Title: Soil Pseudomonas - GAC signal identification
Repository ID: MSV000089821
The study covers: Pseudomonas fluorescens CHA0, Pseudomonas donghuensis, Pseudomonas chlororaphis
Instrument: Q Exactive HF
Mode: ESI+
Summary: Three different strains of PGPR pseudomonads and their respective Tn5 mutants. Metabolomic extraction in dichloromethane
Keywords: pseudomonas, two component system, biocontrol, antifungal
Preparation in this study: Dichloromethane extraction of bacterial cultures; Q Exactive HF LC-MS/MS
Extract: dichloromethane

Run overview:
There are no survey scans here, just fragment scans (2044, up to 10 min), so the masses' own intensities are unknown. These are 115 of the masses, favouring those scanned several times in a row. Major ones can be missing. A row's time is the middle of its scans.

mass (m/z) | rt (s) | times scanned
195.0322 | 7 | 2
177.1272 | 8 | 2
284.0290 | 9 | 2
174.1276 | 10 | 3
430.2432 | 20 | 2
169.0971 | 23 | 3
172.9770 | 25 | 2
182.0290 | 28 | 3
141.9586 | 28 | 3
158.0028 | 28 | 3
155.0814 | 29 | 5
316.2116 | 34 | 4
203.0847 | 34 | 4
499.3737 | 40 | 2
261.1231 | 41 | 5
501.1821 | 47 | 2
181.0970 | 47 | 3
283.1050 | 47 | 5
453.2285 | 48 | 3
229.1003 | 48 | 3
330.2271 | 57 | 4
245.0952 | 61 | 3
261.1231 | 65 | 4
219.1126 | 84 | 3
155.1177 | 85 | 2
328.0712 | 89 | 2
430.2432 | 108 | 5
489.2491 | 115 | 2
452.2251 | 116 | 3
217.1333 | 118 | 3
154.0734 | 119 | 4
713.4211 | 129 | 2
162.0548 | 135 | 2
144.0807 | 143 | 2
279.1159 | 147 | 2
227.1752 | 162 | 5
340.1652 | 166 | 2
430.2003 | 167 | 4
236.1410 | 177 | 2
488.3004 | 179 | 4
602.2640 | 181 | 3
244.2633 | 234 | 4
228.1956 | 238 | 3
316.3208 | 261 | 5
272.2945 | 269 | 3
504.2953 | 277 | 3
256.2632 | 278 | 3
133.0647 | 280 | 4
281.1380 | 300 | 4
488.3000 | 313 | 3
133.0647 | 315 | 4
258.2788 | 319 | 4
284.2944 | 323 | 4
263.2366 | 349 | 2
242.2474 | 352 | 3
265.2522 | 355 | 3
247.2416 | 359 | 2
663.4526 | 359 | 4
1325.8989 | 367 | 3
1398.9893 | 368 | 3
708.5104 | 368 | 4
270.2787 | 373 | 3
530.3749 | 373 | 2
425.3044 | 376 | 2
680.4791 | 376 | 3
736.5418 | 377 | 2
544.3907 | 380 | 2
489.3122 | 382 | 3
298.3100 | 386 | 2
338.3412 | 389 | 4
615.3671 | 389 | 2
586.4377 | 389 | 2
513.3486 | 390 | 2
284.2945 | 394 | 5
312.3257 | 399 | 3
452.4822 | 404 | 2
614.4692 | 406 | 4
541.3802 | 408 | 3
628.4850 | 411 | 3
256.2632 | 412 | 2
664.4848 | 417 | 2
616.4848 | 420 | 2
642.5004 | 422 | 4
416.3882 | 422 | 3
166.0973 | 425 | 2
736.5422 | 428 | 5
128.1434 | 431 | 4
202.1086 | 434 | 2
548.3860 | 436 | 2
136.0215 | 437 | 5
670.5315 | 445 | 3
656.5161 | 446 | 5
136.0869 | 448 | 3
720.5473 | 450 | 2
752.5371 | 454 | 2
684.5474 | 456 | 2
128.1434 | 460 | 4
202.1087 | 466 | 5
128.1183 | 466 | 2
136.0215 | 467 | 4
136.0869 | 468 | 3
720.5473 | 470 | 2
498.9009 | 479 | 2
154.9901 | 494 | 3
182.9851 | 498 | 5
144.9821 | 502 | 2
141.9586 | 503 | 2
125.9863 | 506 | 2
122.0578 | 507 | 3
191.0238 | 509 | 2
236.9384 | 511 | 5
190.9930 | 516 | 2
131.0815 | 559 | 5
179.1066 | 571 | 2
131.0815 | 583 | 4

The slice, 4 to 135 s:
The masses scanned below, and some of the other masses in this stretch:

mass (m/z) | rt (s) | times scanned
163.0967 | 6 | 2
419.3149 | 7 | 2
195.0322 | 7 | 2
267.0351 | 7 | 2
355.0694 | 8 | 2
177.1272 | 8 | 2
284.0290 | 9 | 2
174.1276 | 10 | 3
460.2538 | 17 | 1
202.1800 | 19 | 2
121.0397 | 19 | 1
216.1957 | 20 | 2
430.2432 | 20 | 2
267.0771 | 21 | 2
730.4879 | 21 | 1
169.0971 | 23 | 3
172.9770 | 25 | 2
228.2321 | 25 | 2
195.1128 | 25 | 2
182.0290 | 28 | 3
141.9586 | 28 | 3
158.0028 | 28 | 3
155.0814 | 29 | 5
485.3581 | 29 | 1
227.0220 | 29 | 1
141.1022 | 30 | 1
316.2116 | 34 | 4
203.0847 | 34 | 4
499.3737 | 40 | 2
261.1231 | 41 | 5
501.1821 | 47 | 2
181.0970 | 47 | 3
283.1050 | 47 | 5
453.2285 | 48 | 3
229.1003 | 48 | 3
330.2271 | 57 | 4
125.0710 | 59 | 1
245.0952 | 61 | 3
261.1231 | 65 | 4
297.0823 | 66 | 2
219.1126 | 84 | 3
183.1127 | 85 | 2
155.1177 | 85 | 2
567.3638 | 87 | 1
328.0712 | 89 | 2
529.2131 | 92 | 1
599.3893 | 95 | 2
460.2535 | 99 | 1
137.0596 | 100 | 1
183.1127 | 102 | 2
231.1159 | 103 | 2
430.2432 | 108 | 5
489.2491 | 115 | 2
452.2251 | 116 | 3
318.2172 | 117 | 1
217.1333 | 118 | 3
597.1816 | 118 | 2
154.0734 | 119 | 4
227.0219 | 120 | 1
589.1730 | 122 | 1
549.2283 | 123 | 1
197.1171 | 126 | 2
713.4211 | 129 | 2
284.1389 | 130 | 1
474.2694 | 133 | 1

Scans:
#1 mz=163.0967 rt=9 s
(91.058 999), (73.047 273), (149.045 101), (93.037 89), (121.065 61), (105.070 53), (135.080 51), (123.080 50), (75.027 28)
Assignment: Unknown.

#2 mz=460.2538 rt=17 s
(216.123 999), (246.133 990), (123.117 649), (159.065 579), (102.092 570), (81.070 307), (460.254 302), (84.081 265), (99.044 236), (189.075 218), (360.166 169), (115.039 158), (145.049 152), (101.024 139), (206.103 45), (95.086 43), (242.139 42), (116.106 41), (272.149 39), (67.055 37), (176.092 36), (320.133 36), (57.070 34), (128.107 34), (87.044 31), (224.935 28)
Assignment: Ion C22H38NO9+, likely [M+H]+ of C22H37NO9; structure open.
Peak assignments:
81.070 C6H9+
84.081 C5H10N+
95.086 C7H11+
99.044 C5H7O2+
101.024 C4H5O3+
102.092 C5H12NO+
115.039 C5H7O3+
116.106 C6H14NO+
123.117 C9H15+
145.049 C6H9O4+
159.065 C7H11O4+
189.075 C8H13O5+
206.103 C8H16NO5+
216.123 C10H18NO4+
242.139 C12H20NO4+
246.133 C11H20NO5+
360.166 C16H26NO8+ (loss of C6H12O)
460.254 C22H38NO9+ precursor
Ranked candidates for C22H37NO9 [M+H]+:
COC(=O)CCC(=O)OC1CC(C)(C)N(CCOC(=O)CCC(=O)OCCO)C(C)(C)C1 (in silico): 20%
other: 80%

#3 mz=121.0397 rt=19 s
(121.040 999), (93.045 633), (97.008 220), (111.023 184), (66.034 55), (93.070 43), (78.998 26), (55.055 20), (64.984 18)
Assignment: Ion C6H5N2O+, likely [M+H]+ of C6H4N2O; structure open.
Peak assignments:
66.034 C4H4N+ (loss of C2HNO)
93.045 C5H5N2+ (loss of CO)
121.040 C6H5N2O+ precursor

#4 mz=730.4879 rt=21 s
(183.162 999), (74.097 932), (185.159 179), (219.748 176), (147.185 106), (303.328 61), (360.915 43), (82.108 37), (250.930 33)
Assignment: Small ions: 74.097 C4H12N+. Ranked ion formulas (unconfirmed): C42H68NO9+ 0.44.

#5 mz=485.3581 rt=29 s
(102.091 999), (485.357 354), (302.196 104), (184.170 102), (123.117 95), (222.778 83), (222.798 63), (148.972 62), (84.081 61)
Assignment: Likely CC1(C)CC(OC(=O)CCC(=O)OC2CC(C)(C)N(CCO)C(C)(C)C2)CC(C)(C)N1CCO (C26H48N2O6, [M+H]+). Likely class: Piperidines.
Peak assignments:
84.081 C5H10N+ tetrahydropyridinium (piperidine type)
102.091 C5H12NO+
123.117 C9H15+
184.170 C11H22NO+
302.196 C15H28NO5+ (loss of C11H21NO)
485.357 C26H49N2O6+ precursor
Ranked candidates for C26H48N2O6 [M+H]+:
CC1(C)CC(OC(=O)CCC(=O)OC2CC(C)(C)N(CCO)C(C)(C)C2)CC(C)(C)N1CCO: 71%
CCON1C(C)(C)CC(OC(=O)CCC(=O)OC2CC(C)(C)N(OCC)C(C)(C)C2)CC1(C)C: 4%
other: 25%

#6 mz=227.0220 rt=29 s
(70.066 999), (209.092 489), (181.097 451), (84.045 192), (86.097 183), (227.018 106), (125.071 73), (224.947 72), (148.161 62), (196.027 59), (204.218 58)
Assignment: Small ions: 84.045 C4H6NO+.

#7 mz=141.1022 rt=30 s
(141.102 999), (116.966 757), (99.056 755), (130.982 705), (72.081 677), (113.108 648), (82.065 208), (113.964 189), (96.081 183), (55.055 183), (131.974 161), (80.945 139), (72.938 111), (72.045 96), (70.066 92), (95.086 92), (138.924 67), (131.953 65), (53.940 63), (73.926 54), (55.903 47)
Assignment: Composition C7H13N2O+; not identified further. Possibly formed in the source.
Peak assignments:
55.055 C4H7+ (loss of C3H6N2O)
70.066 C4H8N+ (loss of C3H5NO)
72.045 C3H6NO+ (loss of C4H7N)
72.081 C4H10N+ (loss of C3H3NO)
82.065 C5H8N+ (loss of C2H5NO)
96.081 C6H10N+ (loss of CH3NO)
99.056 C4H7N2O+ (loss of C3H6)
113.108 C6H13N2+ (loss of CO)
141.102 C7H13N2O+ precursor

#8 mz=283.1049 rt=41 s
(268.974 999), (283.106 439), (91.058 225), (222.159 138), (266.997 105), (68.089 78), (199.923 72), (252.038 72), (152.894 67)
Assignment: Composition C14H16N2NaO3+; not identified further. Another ion of the same compound would help confirm this. Much of the strong signal is not assigned to this ion.

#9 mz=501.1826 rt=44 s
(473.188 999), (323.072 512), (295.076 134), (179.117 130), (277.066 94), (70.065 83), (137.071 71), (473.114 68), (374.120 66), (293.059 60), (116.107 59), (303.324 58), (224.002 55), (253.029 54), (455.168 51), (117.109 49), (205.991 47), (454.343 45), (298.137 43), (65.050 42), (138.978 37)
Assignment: Precursor loses CO to 473.188. Small ions: 137.071 C7H9N2O+, 116.107 C6H14NO+, 70.065 C4H8N+.

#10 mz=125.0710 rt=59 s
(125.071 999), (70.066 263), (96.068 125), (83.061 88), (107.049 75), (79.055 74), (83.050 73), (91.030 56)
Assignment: Tentative composition C6H9N2O+. Possibly formed in the source.
Peak assignments:
70.066 C4H8N+ (loss of C2HNO)
83.050 C5H7O+ (loss of CH2N2)
83.061 C4H7N2+ (loss of C2H2O)
125.071 C6H9N2O+ precursor

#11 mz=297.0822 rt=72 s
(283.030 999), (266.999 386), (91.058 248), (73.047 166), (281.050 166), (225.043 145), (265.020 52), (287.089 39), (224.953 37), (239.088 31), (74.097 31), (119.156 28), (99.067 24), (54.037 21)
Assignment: Likely iron adduct ion: FeC10H25O4S+.

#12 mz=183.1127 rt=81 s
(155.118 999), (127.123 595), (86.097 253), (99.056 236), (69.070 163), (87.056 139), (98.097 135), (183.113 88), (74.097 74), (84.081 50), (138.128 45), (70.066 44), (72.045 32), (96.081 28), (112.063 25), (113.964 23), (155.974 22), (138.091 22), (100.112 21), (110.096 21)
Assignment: Tentative composition C9H15N2O2+.
Peak assignments:
69.070 C5H9+ (loss of C4H6N2O2)
70.066 C4H8N+ (loss of C5H7NO2)
74.097 C4H12N+ (loss of C5H3NO2)
84.081 C5H10N+ (loss of C4H5NO2)
86.097 C5H12N+ (loss of C4H3NO2)
87.056 C3H7N2O+ (loss of C6H8O)
98.097 C6H12N+ (loss of C3H3NO2)
99.056 C4H7N2O+ (loss of C5H8O)
127.123 C7H15N2+ (loss of C2O2)
155.118 C8H15N2O+ (loss of CO)
183.113 C9H15N2O2+ precursor
Ranked candidates for C9H14N2O2 [M+H]+:
Cyclo-(dehydroAla-Ile), C=C1NC(=O)C(C(C)CC)NC1=O: 8%
Cyclo(dehydroala-Leu), C=C1NC(=O)C(CC(C)C)NC1=O: 5%
other: 87%

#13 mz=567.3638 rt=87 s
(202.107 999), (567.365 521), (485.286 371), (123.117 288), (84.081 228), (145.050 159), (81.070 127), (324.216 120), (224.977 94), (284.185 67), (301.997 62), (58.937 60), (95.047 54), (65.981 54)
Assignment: Ion C30H51N2O8+, likely [M+H]+ of C30H50N2O8; structure open.
Peak assignments:
81.070 C6H9+
84.081 C5H10N+
123.117 C9H15+
145.050 C6H9O4+
202.107 C9H16NO4+
324.216 C18H30NO4+
485.286 C24H41N2O8+ (loss of C6H10)
567.365 C30H51N2O8+ precursor

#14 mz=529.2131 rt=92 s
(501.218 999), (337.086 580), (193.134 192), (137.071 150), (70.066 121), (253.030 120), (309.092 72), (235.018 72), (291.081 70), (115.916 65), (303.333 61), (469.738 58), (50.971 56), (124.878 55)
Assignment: Precursor loses CO to 501.218. Small ions: 137.071 C7H9N2O+, 70.066 C4H8N+.

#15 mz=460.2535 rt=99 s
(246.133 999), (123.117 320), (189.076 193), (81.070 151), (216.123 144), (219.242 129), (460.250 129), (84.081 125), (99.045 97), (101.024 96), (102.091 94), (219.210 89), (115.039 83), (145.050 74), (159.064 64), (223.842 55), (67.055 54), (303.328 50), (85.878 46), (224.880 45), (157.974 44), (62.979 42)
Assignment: Ion C22H38NO9+, likely [M+H]+ of C22H37NO9; structure open.
Peak assignments:
67.055 C5H7+
81.070 C6H9+
84.081 C5H10N+
99.045 C5H7O2+
101.024 C4H5O3+
102.091 C5H12NO+
115.039 C5H7O3+
123.117 C9H15+
145.050 C6H9O4+
159.064 C7H11O4+
189.076 C8H13O5+
216.123 C10H18NO4+
246.133 C11H20NO5+
460.250 C22H38NO9+ precursor
Ranked candidates for C22H37NO9 [M+H]+:
COC(=O)CCC(=O)OC1CC(C)(C)N(CCOC(=O)CCC(=O)OCCO)C(C)(C)C1 (in silico): 20%
other: 80%

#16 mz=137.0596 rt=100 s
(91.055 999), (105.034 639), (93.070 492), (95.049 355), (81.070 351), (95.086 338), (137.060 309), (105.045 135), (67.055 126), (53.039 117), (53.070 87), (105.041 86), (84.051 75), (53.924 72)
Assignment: [M+H]+ of C8H8O2; best candidate, uncertain: Methyl benzoate, COC(=O)c1ccccc1. Likely class: Benzene and substituted derivatives.
Peak assignments:
53.039 C4H5+ (loss of C4H4O2)
67.055 C5H7+ (loss of C3H2O2)
81.070 C6H9+ (loss of C2O2)
91.055 C7H7+ (loss of CH2O2)
93.070 C7H9+ (loss of CO2)
95.049 C6H7O+ (loss of C2H2O)
105.034 C7H5O+ (loss of CH4O)
137.060 C8H9O2+ precursor
Ranked candidates for C8H8O2 [M+H]+:
Methyl benzoate, COC(=O)c1ccccc1: 64%
other: 36%

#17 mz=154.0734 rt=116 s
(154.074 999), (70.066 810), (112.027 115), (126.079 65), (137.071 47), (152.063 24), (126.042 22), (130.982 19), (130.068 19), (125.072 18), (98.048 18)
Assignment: Precursor loses C3H6 to 112.027. Small ions: 137.071 C7H9N2O+.

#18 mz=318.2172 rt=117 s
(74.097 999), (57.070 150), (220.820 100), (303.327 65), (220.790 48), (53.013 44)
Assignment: Ranked ion formulas (unconfirmed): C18H28N3O2+ 0.51. The first would be C18H27N3O2 as [M+H]+. Assuming C18H28N3O2+: assigned ions: 74.097 C4H12N+, 57.070 C4H9+, 53.013 C2HN2+.

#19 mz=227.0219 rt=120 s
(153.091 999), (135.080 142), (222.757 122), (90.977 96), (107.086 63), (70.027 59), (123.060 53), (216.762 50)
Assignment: No annotation.

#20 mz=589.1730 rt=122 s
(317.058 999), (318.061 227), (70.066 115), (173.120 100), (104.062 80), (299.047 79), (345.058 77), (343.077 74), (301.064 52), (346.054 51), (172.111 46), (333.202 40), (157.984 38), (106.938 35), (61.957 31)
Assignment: Small ions: 70.066 C4H8N+.

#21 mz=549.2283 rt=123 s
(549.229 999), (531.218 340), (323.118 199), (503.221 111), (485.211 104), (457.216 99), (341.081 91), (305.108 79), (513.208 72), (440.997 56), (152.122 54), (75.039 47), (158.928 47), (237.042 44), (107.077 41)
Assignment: Precursor loses H2O to 531.218, 2 H2O to 513.208.

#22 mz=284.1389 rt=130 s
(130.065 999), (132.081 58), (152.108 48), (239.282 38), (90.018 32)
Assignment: [M+H]+ of C16H17N3O2; a weak lead is cyclo(L-Trp-L-Pro), O=C1NC(Cc2c[nH]c3ccccc23)C(=O)N2CCCC12 or something close to it.
Peak assignments:
130.065 C9H8N+ (loss of C7H10N2O2)
132.081 C9H10N+ (loss of C7H8N2O2)
152.108 C9H14NO+ (loss of C7H4N2O)
Ranked candidates for C16H17N3O2 [M+H]+:
cyclo(L-Trp-L-Pro), O=C1NC(Cc2c[nH]c3ccccc23)C(=O)N2CCCC12: 41%
O=C1NC(Cc2cc3ccccc3[nH]2)C(=O)N2CCCC12: 4%
other: 55%

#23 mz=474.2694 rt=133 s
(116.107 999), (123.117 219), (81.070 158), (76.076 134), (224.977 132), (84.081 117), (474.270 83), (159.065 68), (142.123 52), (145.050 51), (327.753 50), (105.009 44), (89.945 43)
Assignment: Tentative composition C23H40NO9+.
Peak assignments:
76.076 C3H10NO+
81.070 C6H9+
84.081 C5H10N+
116.107 C6H14NO+
123.117 C9H15+
142.123 C8H16NO+
145.050 C6H9O4+
159.065 C7H11O4+
474.270 C23H40NO9+ precursor

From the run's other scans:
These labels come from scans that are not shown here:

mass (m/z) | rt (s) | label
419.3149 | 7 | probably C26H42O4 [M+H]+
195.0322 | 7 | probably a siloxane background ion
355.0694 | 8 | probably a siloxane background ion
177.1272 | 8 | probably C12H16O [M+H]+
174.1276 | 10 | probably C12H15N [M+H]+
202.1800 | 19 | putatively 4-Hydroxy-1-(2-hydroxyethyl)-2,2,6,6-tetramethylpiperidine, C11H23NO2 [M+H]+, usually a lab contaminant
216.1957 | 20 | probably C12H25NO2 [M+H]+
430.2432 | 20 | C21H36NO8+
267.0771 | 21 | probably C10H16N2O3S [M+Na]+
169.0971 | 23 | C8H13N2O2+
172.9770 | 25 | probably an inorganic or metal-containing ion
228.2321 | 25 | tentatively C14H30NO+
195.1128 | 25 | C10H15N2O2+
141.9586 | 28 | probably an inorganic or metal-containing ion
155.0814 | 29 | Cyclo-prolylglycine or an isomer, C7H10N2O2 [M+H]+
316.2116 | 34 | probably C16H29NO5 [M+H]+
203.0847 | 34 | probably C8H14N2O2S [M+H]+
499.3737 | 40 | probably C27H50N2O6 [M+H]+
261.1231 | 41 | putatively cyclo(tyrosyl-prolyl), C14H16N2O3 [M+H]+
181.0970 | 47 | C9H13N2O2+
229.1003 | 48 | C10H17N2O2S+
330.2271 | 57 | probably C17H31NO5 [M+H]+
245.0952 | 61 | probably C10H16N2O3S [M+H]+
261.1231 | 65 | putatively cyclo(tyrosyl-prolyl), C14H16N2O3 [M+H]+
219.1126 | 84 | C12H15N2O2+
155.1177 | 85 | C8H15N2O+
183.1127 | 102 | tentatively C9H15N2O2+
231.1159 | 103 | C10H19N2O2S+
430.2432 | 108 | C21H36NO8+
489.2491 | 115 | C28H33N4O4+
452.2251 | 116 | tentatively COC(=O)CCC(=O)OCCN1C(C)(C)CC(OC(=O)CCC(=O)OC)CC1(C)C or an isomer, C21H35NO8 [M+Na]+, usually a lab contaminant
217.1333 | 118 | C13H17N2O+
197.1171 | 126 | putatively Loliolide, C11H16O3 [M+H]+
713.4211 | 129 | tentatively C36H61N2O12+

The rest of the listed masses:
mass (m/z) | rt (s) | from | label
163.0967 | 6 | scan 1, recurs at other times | unknown (perhaps background, or a peak's tail)
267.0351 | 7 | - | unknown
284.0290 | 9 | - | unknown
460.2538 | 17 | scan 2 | probably C22H37NO9 [M+H]+
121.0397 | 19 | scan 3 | probably C6H4N2O [M+H]+
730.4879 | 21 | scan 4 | unknown
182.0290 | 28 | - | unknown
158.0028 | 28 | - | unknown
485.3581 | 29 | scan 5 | likely CC1(C)CC(OC(=O)CCC(=O)OC2CC(C)(C)N(CCO)C(C)(C)C2)CC(C)(C)N1CCO, C26H48N2O6 [M+H]+, usually a lab contaminant
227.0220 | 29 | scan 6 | unknown
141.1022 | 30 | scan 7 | C7H13N2O+
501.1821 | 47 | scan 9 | unknown
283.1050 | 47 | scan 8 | probably C14H16N2NaO3+ (the spectrum may be mixed)
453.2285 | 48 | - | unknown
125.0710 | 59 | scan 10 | tentatively C6H9N2O+
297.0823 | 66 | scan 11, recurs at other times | probably an iron adduct ion (perhaps background, or a peak's tail)
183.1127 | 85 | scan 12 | tentatively C9H15N2O2+
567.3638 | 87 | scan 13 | probably C30H50N2O8 [M+H]+
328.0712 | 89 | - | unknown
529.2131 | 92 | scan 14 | unknown
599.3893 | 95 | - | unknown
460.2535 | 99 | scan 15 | probably C22H37NO9 [M+H]+
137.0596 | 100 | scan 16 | tentatively Methyl benzoate, C8H8O2 [M+H]+
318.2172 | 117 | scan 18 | unknown
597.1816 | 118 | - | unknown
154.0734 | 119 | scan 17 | unknown
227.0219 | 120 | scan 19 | unknown
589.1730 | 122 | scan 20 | unknown
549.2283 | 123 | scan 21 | unknown
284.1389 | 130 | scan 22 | tentatively cyclo(L-Trp-L-Pro) or an isomer, C16H17N3O2 [M+H]+
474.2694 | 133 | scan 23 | tentatively C23H40NO9+